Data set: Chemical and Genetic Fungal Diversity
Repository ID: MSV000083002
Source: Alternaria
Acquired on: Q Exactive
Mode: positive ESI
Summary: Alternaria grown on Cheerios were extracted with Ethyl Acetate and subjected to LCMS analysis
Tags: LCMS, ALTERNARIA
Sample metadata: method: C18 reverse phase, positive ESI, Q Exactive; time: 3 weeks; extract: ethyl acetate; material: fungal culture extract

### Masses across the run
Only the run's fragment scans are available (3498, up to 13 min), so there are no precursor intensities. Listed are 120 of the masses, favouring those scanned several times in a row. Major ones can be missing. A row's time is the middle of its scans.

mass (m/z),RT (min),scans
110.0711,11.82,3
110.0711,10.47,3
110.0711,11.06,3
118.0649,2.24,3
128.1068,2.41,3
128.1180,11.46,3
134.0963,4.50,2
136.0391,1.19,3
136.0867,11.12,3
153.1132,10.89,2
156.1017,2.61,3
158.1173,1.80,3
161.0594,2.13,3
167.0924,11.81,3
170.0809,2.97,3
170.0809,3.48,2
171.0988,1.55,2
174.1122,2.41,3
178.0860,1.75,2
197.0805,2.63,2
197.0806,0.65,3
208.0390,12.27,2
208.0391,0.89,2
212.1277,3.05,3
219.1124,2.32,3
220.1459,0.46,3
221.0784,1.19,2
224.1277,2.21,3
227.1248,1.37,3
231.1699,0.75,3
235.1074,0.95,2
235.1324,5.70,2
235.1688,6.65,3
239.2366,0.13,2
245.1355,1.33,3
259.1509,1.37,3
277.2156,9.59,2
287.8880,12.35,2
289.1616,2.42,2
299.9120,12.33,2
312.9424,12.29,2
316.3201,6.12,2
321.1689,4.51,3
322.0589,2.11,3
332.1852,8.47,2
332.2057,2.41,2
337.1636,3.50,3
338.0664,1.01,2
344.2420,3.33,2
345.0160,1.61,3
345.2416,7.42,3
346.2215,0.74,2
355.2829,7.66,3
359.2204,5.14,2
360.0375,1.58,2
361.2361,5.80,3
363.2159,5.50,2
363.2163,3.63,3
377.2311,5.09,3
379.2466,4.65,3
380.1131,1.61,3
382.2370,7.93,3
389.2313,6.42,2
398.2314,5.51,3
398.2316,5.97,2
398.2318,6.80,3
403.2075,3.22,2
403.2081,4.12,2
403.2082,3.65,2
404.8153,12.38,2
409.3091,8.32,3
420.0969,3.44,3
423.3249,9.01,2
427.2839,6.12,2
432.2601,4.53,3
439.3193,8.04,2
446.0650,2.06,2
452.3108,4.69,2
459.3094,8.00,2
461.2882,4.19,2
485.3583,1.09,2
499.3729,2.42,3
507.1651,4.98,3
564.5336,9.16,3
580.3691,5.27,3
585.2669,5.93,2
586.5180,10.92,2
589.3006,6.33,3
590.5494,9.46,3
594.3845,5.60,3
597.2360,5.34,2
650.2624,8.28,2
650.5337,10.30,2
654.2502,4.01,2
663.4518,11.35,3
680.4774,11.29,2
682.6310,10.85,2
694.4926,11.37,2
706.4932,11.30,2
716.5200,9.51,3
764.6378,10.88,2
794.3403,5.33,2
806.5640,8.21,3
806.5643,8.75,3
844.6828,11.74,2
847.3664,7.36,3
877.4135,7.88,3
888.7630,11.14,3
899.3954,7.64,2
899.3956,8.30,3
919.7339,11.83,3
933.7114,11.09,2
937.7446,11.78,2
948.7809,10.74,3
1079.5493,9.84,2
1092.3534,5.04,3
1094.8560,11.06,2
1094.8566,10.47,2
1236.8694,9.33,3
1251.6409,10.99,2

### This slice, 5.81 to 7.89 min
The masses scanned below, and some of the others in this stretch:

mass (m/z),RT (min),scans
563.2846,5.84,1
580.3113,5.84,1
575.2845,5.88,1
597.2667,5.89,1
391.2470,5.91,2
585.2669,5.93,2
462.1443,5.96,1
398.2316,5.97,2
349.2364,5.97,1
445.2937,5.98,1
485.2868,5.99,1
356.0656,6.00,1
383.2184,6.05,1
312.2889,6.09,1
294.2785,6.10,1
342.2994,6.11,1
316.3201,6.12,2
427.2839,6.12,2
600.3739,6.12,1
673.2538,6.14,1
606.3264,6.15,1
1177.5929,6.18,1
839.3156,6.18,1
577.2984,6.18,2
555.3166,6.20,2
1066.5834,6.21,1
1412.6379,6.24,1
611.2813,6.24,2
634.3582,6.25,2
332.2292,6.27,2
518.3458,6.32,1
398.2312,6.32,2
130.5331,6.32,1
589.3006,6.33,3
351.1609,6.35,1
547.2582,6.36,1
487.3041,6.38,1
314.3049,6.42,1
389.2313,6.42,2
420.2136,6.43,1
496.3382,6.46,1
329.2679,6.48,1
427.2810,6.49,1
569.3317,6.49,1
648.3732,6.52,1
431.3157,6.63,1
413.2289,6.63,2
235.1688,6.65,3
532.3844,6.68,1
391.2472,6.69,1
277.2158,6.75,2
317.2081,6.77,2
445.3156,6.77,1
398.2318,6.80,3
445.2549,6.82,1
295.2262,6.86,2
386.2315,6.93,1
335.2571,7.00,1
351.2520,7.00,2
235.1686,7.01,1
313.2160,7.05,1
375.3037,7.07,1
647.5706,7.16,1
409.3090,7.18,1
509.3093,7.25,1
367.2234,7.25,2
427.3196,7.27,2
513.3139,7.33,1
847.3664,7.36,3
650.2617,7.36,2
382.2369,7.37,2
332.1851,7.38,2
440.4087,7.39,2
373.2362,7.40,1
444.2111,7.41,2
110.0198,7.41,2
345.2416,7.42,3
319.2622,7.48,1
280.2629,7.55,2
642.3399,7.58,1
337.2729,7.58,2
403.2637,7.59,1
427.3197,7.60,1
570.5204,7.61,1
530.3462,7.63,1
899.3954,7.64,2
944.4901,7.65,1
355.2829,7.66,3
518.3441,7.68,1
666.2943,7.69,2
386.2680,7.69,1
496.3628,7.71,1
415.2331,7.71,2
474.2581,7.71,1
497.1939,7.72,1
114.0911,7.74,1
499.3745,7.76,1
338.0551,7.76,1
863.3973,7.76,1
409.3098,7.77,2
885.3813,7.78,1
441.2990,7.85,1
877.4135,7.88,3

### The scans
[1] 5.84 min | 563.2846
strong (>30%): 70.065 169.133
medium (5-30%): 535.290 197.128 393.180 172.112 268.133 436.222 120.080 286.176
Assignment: C31H39N4O6+; most likely C31H38N4O6 as [M+H]+. No structure assigned. Confidence 1.00. Likely class: Peptidomimetics.
Structure candidates for C31H38N4O6 [M+H]+, most likely first: CC1NC(=O)C(C(C)C)NC(=O)C2CCCN2C(=O)C(Cc2ccccc2)NC(=O)C(Cc2ccccc2)OC1=O (in silico): 0.19; none of these: 0.81
Peak formulas, by exact mass: m/z 535.290 C30H39N4O5+ (loss of CO); m/z 436.222 C25H30N3O4+; m/z 393.180 C23H25N2O4+; m/z 286.176 C13H24N3O4+; m/z 268.133 C17H18NO2+; m/z 197.128 C10H17N2O2+; m/z 172.112 C12H14N+; m/z 169.133 C9H17N2O+; m/z 120.080 C8H10N+; m/z 70.065 C4H8N+

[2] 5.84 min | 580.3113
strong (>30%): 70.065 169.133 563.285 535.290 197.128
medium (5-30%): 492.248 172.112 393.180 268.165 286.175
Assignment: Comes out with scan 1, and the two masses fit one molecule, C31H38N4O6, as [M+H]+ there and [M+NH4]+ here. That would make the ion C31H42N5O6+.
Structure candidates for C31H38N4O6 [M+NH4]+, most likely first: CC1NC(=O)C(C(C)C)NC(=O)C2CCCN2C(=O)C(Cc2ccccc2)NC(=O)C(Cc2ccccc2)OC1=O (in silico): 0.18; none of these: 0.82
Peak formulas, by exact mass: m/z 563.285 C31H39N4O6+ (loss of NH3); m/z 535.290 C30H39N4O5+ (loss of CH3NO); m/z 492.248 C28H34N3O5+ (loss of C3H8N2O); m/z 393.180 C23H25N2O4+; m/z 286.175 C13H24N3O4+; m/z 268.165 C13H22N3O3+; m/z 197.128 C10H17N2O2+; m/z 172.112 C12H14N+; m/z 169.133 C9H17N2O+; m/z 70.065 C4H8N+

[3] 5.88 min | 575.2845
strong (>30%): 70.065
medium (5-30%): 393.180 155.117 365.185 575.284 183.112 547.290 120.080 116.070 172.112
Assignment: C32H39N4O6+; most likely C32H38N4O6 as [M+H]+. No structure assigned. Confidence 0.99. Likely class: Peptidomimetics.
Peak formulas, by exact mass: m/z 575.284 C32H39N4O6+ (precursor); m/z 547.290 C31H39N4O5+ (loss of CO); m/z 393.180 C23H25N2O4+; m/z 365.185 C22H25N2O3+; m/z 183.112 C9H15N2O2+; m/z 172.112 C12H14N+; m/z 155.117 C8H15N2O+; m/z 120.080 C8H10N+; m/z 116.070 C5H10NO2+; m/z 70.065 C4H8N+

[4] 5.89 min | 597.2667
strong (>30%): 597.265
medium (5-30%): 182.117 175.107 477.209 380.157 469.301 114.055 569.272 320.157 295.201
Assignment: Comes out with scan 3, and the two masses fit one molecule, C32H38N4O6, as [M+H]+ there and [M+Na]+ here. So this ion is probably C32H38N4NaO6+.
Peak formulas, by exact mass: m/z 597.265 C32H38N4NaO6+ (precursor); m/z 569.272 C31H38N4NaO5+ (loss of CO); m/z 477.209 C24H30N4NaO5+; m/z 380.157 C19H23N3NaO4+; m/z 320.157 C14H23N3NaO4+; m/z 295.201 C16H27N2O3+; m/z 182.117 C10H16NO2+; m/z 175.107 C7H15N2O3+; m/z 114.055 C5H8NO2+

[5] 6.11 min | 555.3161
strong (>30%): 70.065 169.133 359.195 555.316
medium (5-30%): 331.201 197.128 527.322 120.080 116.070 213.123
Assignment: C30H43N4O6+; most likely C30H42N4O6 as [M+H]+. No structure assigned. Confidence 1.00. Likely class: Peptidomimetics.
Peak formulas, by exact mass: m/z 555.316 C30H43N4O6+ (precursor); m/z 527.322 C29H43N4O5+ (loss of CO); m/z 359.195 C20H27N2O4+; m/z 331.201 C19H27N2O3+; m/z 213.123 C10H17N2O3+; m/z 197.128 C10H17N2O2+; m/z 169.133 C9H17N2O+; m/z 120.080 C8H10N+; m/z 116.070 C5H10NO2+; m/z 70.065 C4H8N+

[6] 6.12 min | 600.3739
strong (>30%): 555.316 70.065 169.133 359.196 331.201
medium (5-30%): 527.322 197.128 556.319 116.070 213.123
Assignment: Precursor loses C2H7N to 555.316. By mass alone: 169.133 C9H17N2O+, 116.070 C5H10NO2+, 70.065 C4H8N+. Often a marker: 70.065 (proline immonium); isomers are possible. Candidate ion formulas, none certain: C32H50N5O6+, score 0.17. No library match.

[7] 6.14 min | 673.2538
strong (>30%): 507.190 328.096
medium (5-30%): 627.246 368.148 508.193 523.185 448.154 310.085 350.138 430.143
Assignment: Candidate ion formulas, none certain: C40H37N2O8+, score 0.25. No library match.

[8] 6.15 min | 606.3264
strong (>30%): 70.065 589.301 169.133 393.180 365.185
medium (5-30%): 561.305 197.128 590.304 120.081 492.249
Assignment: C33H44N5O6+; most likely C33H40N4O6 as [M+NH4]+. No structure assigned. Confidence 0.97.
Structure candidates for C33H40N4O6 [M+NH4]+, most likely first: CC(C)C1NC(=O)C2CCCN2C(=O)C(Cc2ccccc2)NC(=O)C(Cc2ccccc2)OC(=O)C2CCCN2C1=O (in silico): 0.22; none of these: 0.78
Peak formulas, by exact mass: m/z 589.301 C33H41N4O6+ (loss of NH3); m/z 561.305 C32H41N4O5+ (loss of CH3NO); m/z 492.249 C28H34N3O5+; m/z 393.180 C23H25N2O4+; m/z 365.185 C22H25N2O3+; m/z 197.128 C10H17N2O2+; m/z 169.133 C9H17N2O+; m/z 120.081 C8H10N+; m/z 70.065 C4H8N+

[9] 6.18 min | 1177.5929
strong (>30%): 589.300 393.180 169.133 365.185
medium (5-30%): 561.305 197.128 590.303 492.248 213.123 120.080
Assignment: Appears at about the same time as scan 8, and together they fit one molecule, C33H40N4O6, as [M+NH4]+ there and [2M+H]+ here. The ion is then C66H81N8O12+.

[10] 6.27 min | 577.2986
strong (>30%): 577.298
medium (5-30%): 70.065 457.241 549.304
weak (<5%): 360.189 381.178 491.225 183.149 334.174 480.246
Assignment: Appears at about the same time as scan 5, and together they fit one molecule, C30H42N4O6, as [M+H]+ there and [M+Na]+ here. So this ion is probably C30H42N4NaO6+.
Structure candidates for C30H42N4O6 [M+Na]+, most likely first: CC(C)CC1OC(=O)C2CCCN2C(=O)C(C(C)C)NC(=O)C2CCCN2C(=O)C(Cc2ccccc2)NC1=O (in silico): 0.10; CCC(C)C1NC(=O)C(Cc2ccccc2)OC(=O)C2CCCN2C(=O)C(C(C)C)NC(=O)C2CCCN2C1=O (in silico): 0.04; none of these: 0.86
Peak formulas, by exact mass: m/z 577.298 C30H42N4NaO6+ (precursor); m/z 549.304 C29H42N4NaO5+ (loss of CO); m/z 491.225 C25H32N4NaO5+ (loss of C5H10O); m/z 480.246 C25H35N3NaO5+ (loss of C5H7NO); m/z 457.241 C22H34N4NaO5+; m/z 381.178 C20H26N2NaO4+; m/z 360.189 C17H27N3NaO4+; m/z 334.174 C15H25N3NaO4+; m/z 183.149 C10H19N2O+; m/z 70.065 C4H8N+

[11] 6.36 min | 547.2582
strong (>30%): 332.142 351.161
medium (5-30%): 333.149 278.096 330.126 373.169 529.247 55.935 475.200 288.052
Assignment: Formula only (level 4): C35H34N2O4, [M+H]+.
Peak formulas, by exact mass: m/z 529.247 C35H33N2O3+ (loss of H2O); m/z 475.200 C31H27N2O3+ (loss of C4H8O); m/z 373.169 C27H21N2+; m/z 351.161 C25H21NO+•; m/z 332.142 C25H18N+; m/z 330.126 C25H16N+; m/z 278.096 C21H12N+

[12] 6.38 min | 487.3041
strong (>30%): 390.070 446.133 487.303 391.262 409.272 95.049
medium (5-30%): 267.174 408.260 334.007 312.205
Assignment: Tentative composition C29H43O6+. Much of the strong signal is not assigned to this ion.

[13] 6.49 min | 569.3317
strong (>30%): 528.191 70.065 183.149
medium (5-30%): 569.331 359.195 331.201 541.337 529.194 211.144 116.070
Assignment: Precursor loses CO to 541.337. By mass alone: 116.070 C5H10NO2+, 70.065 C4H8N+. Often a marker: 70.065 (proline immonium); isomers are possible. No confident formula. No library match.

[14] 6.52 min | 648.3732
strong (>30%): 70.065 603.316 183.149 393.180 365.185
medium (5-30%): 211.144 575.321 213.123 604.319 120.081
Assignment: Precursor loses C2H7N to 603.316. By mass alone: 120.081 C8H10N+, 70.065 C4H8N+. Often a marker: 70.065 (proline immonium); isomers are possible. No confident formula. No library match.

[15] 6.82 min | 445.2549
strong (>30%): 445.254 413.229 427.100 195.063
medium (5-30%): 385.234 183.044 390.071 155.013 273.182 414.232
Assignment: C24H38NaO6+; most likely C24H38O6 as [M+Na]+. No structure assigned. Confidence 0.99.
Peak formulas, by exact mass: m/z 445.254 C24H38NaO6+ (precursor); m/z 413.229 C23H34NaO5+ (loss of CH4O); m/z 385.234 C22H34NaO4+ (loss of C2H4O2); m/z 273.182 C16H26NaO2+; m/z 195.063 C8H12NaO4+; m/z 183.044 C12H7O2+

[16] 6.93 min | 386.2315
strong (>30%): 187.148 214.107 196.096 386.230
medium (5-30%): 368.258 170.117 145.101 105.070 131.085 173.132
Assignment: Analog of Altersetin (CC=CC=CC1C=CC2CC(C)CCC2C1(C)C(O)=C1C(=O)C(C(C)O)N=C1O); mass difference -14.0157, -CH2. Formula C23H31NO4, [M+H]+. The link is tentative.
Peak formulas, by exact mass: m/z 386.230 C23H32NO4+ (precursor); m/z 196.096 C10H14NO3+; m/z 187.148 C14H19+; m/z 173.132 C13H17+; m/z 145.101 C11H13+; m/z 131.085 C10H11+; m/z 105.070 C8H9+

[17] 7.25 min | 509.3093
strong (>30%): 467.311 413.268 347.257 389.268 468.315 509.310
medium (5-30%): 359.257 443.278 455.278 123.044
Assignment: Ion formula C28H45O8+; adduct and structure open. Confidence 0.98.
Peak formulas, by exact mass: m/z 509.310 C28H45O8+ (precursor); m/z 455.278 C28H39O5+ (loss of 3 H2O); m/z 443.278 C27H39O5+; m/z 413.268 C26H37O4+; m/z 389.268 C24H37O4+; m/z 359.257 C23H35O3+; m/z 347.257 C22H35O3+; m/z 123.044 C7H7O2+

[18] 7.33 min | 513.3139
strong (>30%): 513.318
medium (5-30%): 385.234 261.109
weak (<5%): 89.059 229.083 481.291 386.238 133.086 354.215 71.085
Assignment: By mass alone: 133.086 C6H13O3+, 89.059 C4H9O2+, 71.085 C5H11+. Often a marker: 89.059 (polyethylene glycol unit); isomers are possible. No confident formula. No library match.

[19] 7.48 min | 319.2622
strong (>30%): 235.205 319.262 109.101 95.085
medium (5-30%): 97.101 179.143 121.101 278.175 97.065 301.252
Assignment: Ion formula C21H35O2+; adduct and structure open. Confidence 0.99.
Peak formulas, by exact mass: m/z 319.262 C21H35O2+ (precursor); m/z 301.252 C21H33O+ (loss of H2O); m/z 235.205 C16H27O+ (loss of C5H8O); m/z 179.143 C12H19O+; m/z 121.101 C9H13+; m/z 109.101 C8H13+; m/z 97.101 C7H13+; m/z 97.065 C6H9O+; m/z 95.085 C7H11+

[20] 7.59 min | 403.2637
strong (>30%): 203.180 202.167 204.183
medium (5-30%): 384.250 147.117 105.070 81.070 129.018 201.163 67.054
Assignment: By mass alone: 147.117 C11H15+, 129.018 C5H5O4+, 105.070 C8H9+, 81.070 C6H9+, 67.054 C5H7+. No confident formula. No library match.

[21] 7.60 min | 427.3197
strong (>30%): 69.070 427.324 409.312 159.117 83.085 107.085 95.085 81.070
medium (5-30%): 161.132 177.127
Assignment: By mass alone: 161.132 C12H17+, 159.117 C12H15+, 107.085 C8H11+, 95.085 C7H11+, 83.085 C6H11+, 81.070 C6H9+, 69.070 C5H9+. No confident formula. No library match.

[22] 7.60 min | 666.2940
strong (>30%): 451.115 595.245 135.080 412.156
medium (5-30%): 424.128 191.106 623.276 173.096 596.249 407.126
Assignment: By mass alone: 135.080 C9H11O+. No confident formula. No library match.

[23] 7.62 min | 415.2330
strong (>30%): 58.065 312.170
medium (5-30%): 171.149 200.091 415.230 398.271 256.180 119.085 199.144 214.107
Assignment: [M+H]+ of C22H30N4O4; a weak lead is Tentoxin, CC(C)CC1NC(=O)C(C)N(C)C(=O)CNC(=O)C(=Cc2ccccc2)N(C)C1=O or something close to it. Confidence 0.69. Likely class: Carboxylic acids and derivatives.
Peak formulas, by exact mass: m/z 415.230 C22H31N4O4+ (precursor); m/z 312.170 C18H22N3O2+; m/z 256.180 C16H22N3+; m/z 214.107 C10H16NO4+; m/z 200.091 C9H14NO4+; m/z 199.144 C10H19N2O2+; m/z 171.149 C9H19N2O+; m/z 119.085 C9H11+; m/z 58.065 C3H8N+

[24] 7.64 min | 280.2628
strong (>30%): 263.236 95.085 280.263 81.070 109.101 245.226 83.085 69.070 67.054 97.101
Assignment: Tentatively the lipid FA 18:2 amide (C18H33NO, [M+H]+). Confidence 0.66.
Peak formulas, by exact mass: m/z 280.263 C18H34NO+ (precursor); m/z 263.236 C18H31O+ (loss of NH3); m/z 245.226 C18H29+ (loss of H2O + NH3); m/z 109.101 C8H13+; m/z 97.101 C7H13+; m/z 95.085 C7H11+; m/z 83.085 C6H11+; m/z 81.070 C6H9+; m/z 69.070 C5H9+; m/z 67.054 C5H7+

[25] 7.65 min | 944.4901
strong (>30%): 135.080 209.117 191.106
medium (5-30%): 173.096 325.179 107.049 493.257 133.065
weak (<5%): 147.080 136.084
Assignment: C57H70NO11+; most likely C57H66O11 as [M+NH4]+. No structure assigned. Confidence 0.85.
Structure candidates for C57H66O11 [M+NH4]+, most likely first: CC(C)(c1ccc(OCC(O)CO)cc1)c1ccc(OCC(O)COc2ccc(C(C)(C)c3ccc(OCC(O)COc4ccc(C(C)(C)c5ccc(OCC6CO6)cc5)cc4)cc3)cc2)cc1 (in silico): 0.16; none of these: 0.84
Peak formulas, by exact mass: m/z 493.257 C30H37O6+; m/z 325.179 C21H25O3+; m/z 209.117 C12H17O3+; m/z 191.106 C12H15O2+; m/z 173.096 C12H13O+; m/z 135.080 C9H11O+; m/z 133.065 C9H9O+; m/z 107.049 C7H7O+

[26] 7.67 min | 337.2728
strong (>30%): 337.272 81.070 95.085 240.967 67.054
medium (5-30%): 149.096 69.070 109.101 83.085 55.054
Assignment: Tentatively the lipid MG 18:2 (C21H38O4, [M+H-H2O]+). Confidence 0.63.
Peak formulas, by exact mass: m/z 337.272 C21H37O3+ (precursor); m/z 149.096 C10H13O+; m/z 109.101 C8H13+; m/z 95.085 C7H11+; m/z 83.085 C6H11+; m/z 81.070 C6H9+; m/z 69.070 C5H9+; m/z 67.054 C5H7+; m/z 55.054 C4H7+

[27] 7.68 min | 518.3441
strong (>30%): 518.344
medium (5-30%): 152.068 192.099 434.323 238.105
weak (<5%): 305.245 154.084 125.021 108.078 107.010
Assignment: C28H49NNaO6+; most likely C28H49NO6 as [M+Na]+. No structure assigned. Confidence 0.86.
Peak formulas, by exact mass: m/z 518.344 C28H49NNaO6+ (precursor); m/z 434.323 C24H45NNaO4+ (loss of C4H4O2); m/z 305.245 C18H34NaO2+; m/z 238.105 C10H17NNaO4+; m/z 192.099 C9H15NNaO2+; m/z 154.084 C6H13NNaO2+; m/z 152.068 C6H11NNaO2+; m/z 125.021 C4H6NaO3+; m/z 108.078 C5H11NNa+; m/z 107.010 C4H4NaO2+

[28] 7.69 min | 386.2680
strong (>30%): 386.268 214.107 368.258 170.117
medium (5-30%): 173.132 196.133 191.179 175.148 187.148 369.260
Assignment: C24H36NO3+; most likely C24H35NO3 as [M+H]+. No structure assigned. Confidence 0.91.
Peak formulas, by exact mass: m/z 386.268 C24H36NO3+ (precursor); m/z 368.258 C24H34NO2+ (loss of H2O); m/z 196.133 C11H18NO2+; m/z 191.179 C14H23+; m/z 187.148 C14H19+; m/z 175.148 C13H19+; m/z 173.132 C13H17+; m/z 170.117 C9H16NO2+

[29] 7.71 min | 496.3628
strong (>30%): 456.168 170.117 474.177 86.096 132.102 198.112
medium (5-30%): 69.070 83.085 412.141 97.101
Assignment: Comes out with scan 27, and the two masses fit one molecule, C28H49NO6, as [M+Na]+ there and [M+H]+ here. So this ion is probably C28H50NO6+.
Peak formulas, by exact mass: m/z 198.112 C10H16NO3+; m/z 170.117 C9H16NO2+; m/z 132.102 C6H14NO2+; m/z 97.101 C7H13+; m/z 86.096 C5H12N+; m/z 83.085 C6H11+; m/z 69.070 C5H9+

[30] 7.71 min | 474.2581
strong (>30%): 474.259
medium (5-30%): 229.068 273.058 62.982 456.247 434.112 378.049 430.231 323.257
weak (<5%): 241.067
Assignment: Precursor loses H2O to 456.247. No confident formula. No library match.

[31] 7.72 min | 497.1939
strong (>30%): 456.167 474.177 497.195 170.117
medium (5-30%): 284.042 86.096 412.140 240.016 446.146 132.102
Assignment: By mass alone: 170.117 C9H16NO2+, 132.102 C6H14NO2+, 86.096 C5H12N+. Often a marker: 86.096 (leucine or isoleucine immonium); isomers are possible. No confident formula. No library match.

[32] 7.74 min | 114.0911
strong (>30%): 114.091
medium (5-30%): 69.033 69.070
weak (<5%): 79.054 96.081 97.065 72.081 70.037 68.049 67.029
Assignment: Likely Caprolactam, OC1=NCCCCC1 (C6H11NO, [M+H]+). Confidence 0.76.
Structure candidates, most likely first: Caprolactam, OC1=NCCCCC1 as [M+H]+: 0.76; Aminocaproic acid, NCCCCCC(=O)O as [M+H-H2O]+: 0.08; none of these: 0.16
Peak formulas, by exact mass: m/z 114.091 C6H12NO+ (precursor); m/z 97.065 C6H9O+ (loss of NH3); m/z 96.081 C6H10N+ (loss of H2O); m/z 79.054 C6H7+ (loss of H2O + NH3); m/z 72.081 C4H10N+ (loss of C2H2O); m/z 69.070 C5H9+ (loss of CH3NO); m/z 69.033 C4H5O+ (loss of C2H7N); m/z 68.049 C4H6N+ (loss of C2H6O)

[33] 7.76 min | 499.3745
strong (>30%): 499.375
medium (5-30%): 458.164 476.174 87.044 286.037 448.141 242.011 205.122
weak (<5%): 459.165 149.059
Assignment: Tentative composition C30H52NaO4+. A better scan would help confirm this.

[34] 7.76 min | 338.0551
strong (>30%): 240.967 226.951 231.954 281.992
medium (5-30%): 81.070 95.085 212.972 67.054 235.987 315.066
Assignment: Reads as inorganic or metal-containing ion. A better scan would help confirm this. Confidence 0.78.

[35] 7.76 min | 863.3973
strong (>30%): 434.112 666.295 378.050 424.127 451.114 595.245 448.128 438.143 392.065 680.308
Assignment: No confident formula. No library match.

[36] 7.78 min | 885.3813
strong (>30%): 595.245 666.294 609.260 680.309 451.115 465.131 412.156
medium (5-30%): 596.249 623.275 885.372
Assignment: No confident formula. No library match.

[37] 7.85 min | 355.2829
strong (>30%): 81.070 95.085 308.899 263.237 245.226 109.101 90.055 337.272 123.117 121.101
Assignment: Tentative composition C21H39O4+. Confidence 0.72.
Peak formulas, by exact mass: m/z 337.272 C21H37O3+ (loss of H2O); m/z 263.237 C18H31O+ (loss of C3H8O3); m/z 245.226 C18H29+; m/z 123.117 C9H15+; m/z 121.101 C9H13+; m/z 109.101 C8H13+; m/z 95.085 C7H11+; m/z 81.070 C6H9+

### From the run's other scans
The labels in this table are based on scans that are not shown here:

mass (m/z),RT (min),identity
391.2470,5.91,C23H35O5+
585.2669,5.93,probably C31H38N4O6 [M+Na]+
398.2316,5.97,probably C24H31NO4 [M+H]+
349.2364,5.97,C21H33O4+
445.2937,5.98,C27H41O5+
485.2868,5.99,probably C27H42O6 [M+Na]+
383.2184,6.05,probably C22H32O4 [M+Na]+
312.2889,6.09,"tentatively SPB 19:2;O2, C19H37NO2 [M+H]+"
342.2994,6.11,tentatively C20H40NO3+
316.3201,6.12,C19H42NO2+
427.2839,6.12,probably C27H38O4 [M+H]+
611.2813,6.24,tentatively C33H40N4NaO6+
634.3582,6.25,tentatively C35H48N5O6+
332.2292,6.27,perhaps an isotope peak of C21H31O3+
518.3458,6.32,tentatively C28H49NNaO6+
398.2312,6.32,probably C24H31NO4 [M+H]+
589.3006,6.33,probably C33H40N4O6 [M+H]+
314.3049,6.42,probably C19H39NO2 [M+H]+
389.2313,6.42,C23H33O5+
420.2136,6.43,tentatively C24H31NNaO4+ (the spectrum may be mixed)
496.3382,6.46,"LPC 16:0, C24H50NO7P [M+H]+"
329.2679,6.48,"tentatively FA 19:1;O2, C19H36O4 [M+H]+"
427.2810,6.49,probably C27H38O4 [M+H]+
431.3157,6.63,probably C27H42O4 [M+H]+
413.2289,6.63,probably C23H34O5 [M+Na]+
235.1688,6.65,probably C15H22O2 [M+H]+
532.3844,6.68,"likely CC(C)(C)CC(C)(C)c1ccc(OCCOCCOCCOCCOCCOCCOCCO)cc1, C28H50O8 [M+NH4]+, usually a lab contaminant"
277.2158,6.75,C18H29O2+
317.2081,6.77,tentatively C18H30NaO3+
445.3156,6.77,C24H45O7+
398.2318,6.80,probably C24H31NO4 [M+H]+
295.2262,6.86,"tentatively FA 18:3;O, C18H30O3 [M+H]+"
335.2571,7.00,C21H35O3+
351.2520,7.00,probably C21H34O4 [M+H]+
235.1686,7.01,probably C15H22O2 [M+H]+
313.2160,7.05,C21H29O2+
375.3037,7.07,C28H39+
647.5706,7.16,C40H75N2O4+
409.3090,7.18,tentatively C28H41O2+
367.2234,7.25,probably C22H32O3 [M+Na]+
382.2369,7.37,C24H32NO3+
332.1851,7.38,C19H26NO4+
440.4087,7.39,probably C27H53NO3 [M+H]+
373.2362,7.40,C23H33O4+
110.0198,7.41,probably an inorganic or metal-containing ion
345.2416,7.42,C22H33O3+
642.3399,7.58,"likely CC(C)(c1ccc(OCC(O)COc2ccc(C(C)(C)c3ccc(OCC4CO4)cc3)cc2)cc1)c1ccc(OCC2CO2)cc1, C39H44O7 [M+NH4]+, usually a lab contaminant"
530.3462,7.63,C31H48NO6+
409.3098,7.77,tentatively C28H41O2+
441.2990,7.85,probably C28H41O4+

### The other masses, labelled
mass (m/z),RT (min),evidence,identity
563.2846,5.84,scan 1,probably C31H38N4O6 [M+H]+
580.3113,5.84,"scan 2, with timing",probably [M+NH4]+ of the molecule that gives 563.2846 (C31H38N4O6)
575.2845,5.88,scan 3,probably C32H38N4O6 [M+H]+
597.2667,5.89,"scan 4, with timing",probably [M+Na]+ of the molecule that gives 575.2845 (C32H38N4O6)
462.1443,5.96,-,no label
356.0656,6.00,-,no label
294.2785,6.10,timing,probably [M+H-H2O]+ of the molecule that gives 312.2889 (tentatively SPB 19:2;O2)
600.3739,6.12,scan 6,no label
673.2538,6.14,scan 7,no label
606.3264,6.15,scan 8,probably C33H40N4O6 [M+NH4]+
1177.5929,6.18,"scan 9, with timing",probably [2M+H]+ of the molecule that gives 606.3264 (C33H40N4O6)
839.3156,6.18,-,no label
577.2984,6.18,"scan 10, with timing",probably [M+Na]+ of the molecule that gives 555.3166 (C30H42N4O6)
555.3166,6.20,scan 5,probably C30H42N4O6 [M+H]+
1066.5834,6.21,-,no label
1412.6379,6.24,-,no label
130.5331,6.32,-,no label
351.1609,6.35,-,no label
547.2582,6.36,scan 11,probably C35H34N2O4 [M+H]+
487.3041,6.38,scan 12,tentatively C29H43O6+ (the spectrum may be mixed)
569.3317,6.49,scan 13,no label
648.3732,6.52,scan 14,no label
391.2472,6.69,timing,probably [M+H]+ of the molecule that gives 413.2289 (C23H34O5)
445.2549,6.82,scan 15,probably C24H38O6 [M+Na]+
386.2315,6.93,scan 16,probably C23H31NO4 [M+H]+
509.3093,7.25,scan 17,C28H45O8+
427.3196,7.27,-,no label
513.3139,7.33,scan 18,no label
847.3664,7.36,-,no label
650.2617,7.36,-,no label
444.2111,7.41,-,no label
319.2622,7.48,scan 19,C21H35O2+
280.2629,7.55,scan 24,"tentatively FA 18:2 amide, C18H33NO [M+H]+"
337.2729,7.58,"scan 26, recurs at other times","tentatively MG 18:2, C21H38O4 [M+H-H2O]+ (perhaps background, or a peak's tail)"
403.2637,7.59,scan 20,no label
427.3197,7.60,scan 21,no label
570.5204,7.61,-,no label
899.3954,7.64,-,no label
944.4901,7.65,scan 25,probably C57H66O11 [M+NH4]+
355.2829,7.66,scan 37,tentatively C21H39O4+
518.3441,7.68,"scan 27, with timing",probably [M+Na]+ of the molecule that gives 496.3628 (C28H49NO6)
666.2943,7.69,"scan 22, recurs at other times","no label (perhaps background, or a peak's tail)"
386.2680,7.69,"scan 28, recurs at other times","probably C24H35NO3 [M+H]+ (perhaps background, or a peak's tail)"
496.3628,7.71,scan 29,probably C28H49NO6 [M+H]+
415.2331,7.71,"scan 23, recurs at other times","tentatively Tentoxin or an isomer, C22H30N4O4 [M+H]+ (perhaps background, or a peak's tail)"
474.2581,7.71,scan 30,no label
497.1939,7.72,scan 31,no label
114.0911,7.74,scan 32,"likely Caprolactam, C6H11NO [M+H]+, usually a lab contaminant"
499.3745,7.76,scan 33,tentatively C30H52NaO4+
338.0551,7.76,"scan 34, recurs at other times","probably an inorganic or metal-containing ion (perhaps background, or a peak's tail)"
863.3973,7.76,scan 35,no label
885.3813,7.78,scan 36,no label
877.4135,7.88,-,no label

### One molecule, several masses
- At 5.84 min, 2 masses probably come from one molecule, C31H38N4O6: 563.2846 [M+H]+ and 580.3113 [M+NH4]+.
- At 5.88 min, 2 masses probably come from one molecule, C32H38N4O6: 575.2845 [M+H]+ and 597.2667 [M+Na]+.
- At 6.09 min, 2 masses probably come from one molecule, tentatively SPB 19:2;O2 (C19H37NO2): 312.2889 [M+H]+ and 294.2785 [M+H-H2O]+.
- At 6.15 min, 2 masses probably come from one molecule, C33H40N4O6: 606.3264 [M+NH4]+ and 1177.5929 [2M+H]+.
- At 6.20 min, 2 masses probably come from one molecule, C30H42N4O6: 555.3166 [M+H]+ and 577.2984 [M+Na]+.
- At 6.63 min, 2 masses probably come from one molecule, C23H34O5: 413.2289 [M+Na]+ and 391.2472 [M+H]+.
- At 7.71 min, 2 masses probably come from one molecule, C28H49NO6: 496.3628 [M+H]+ and 518.3441 [M+Na]+.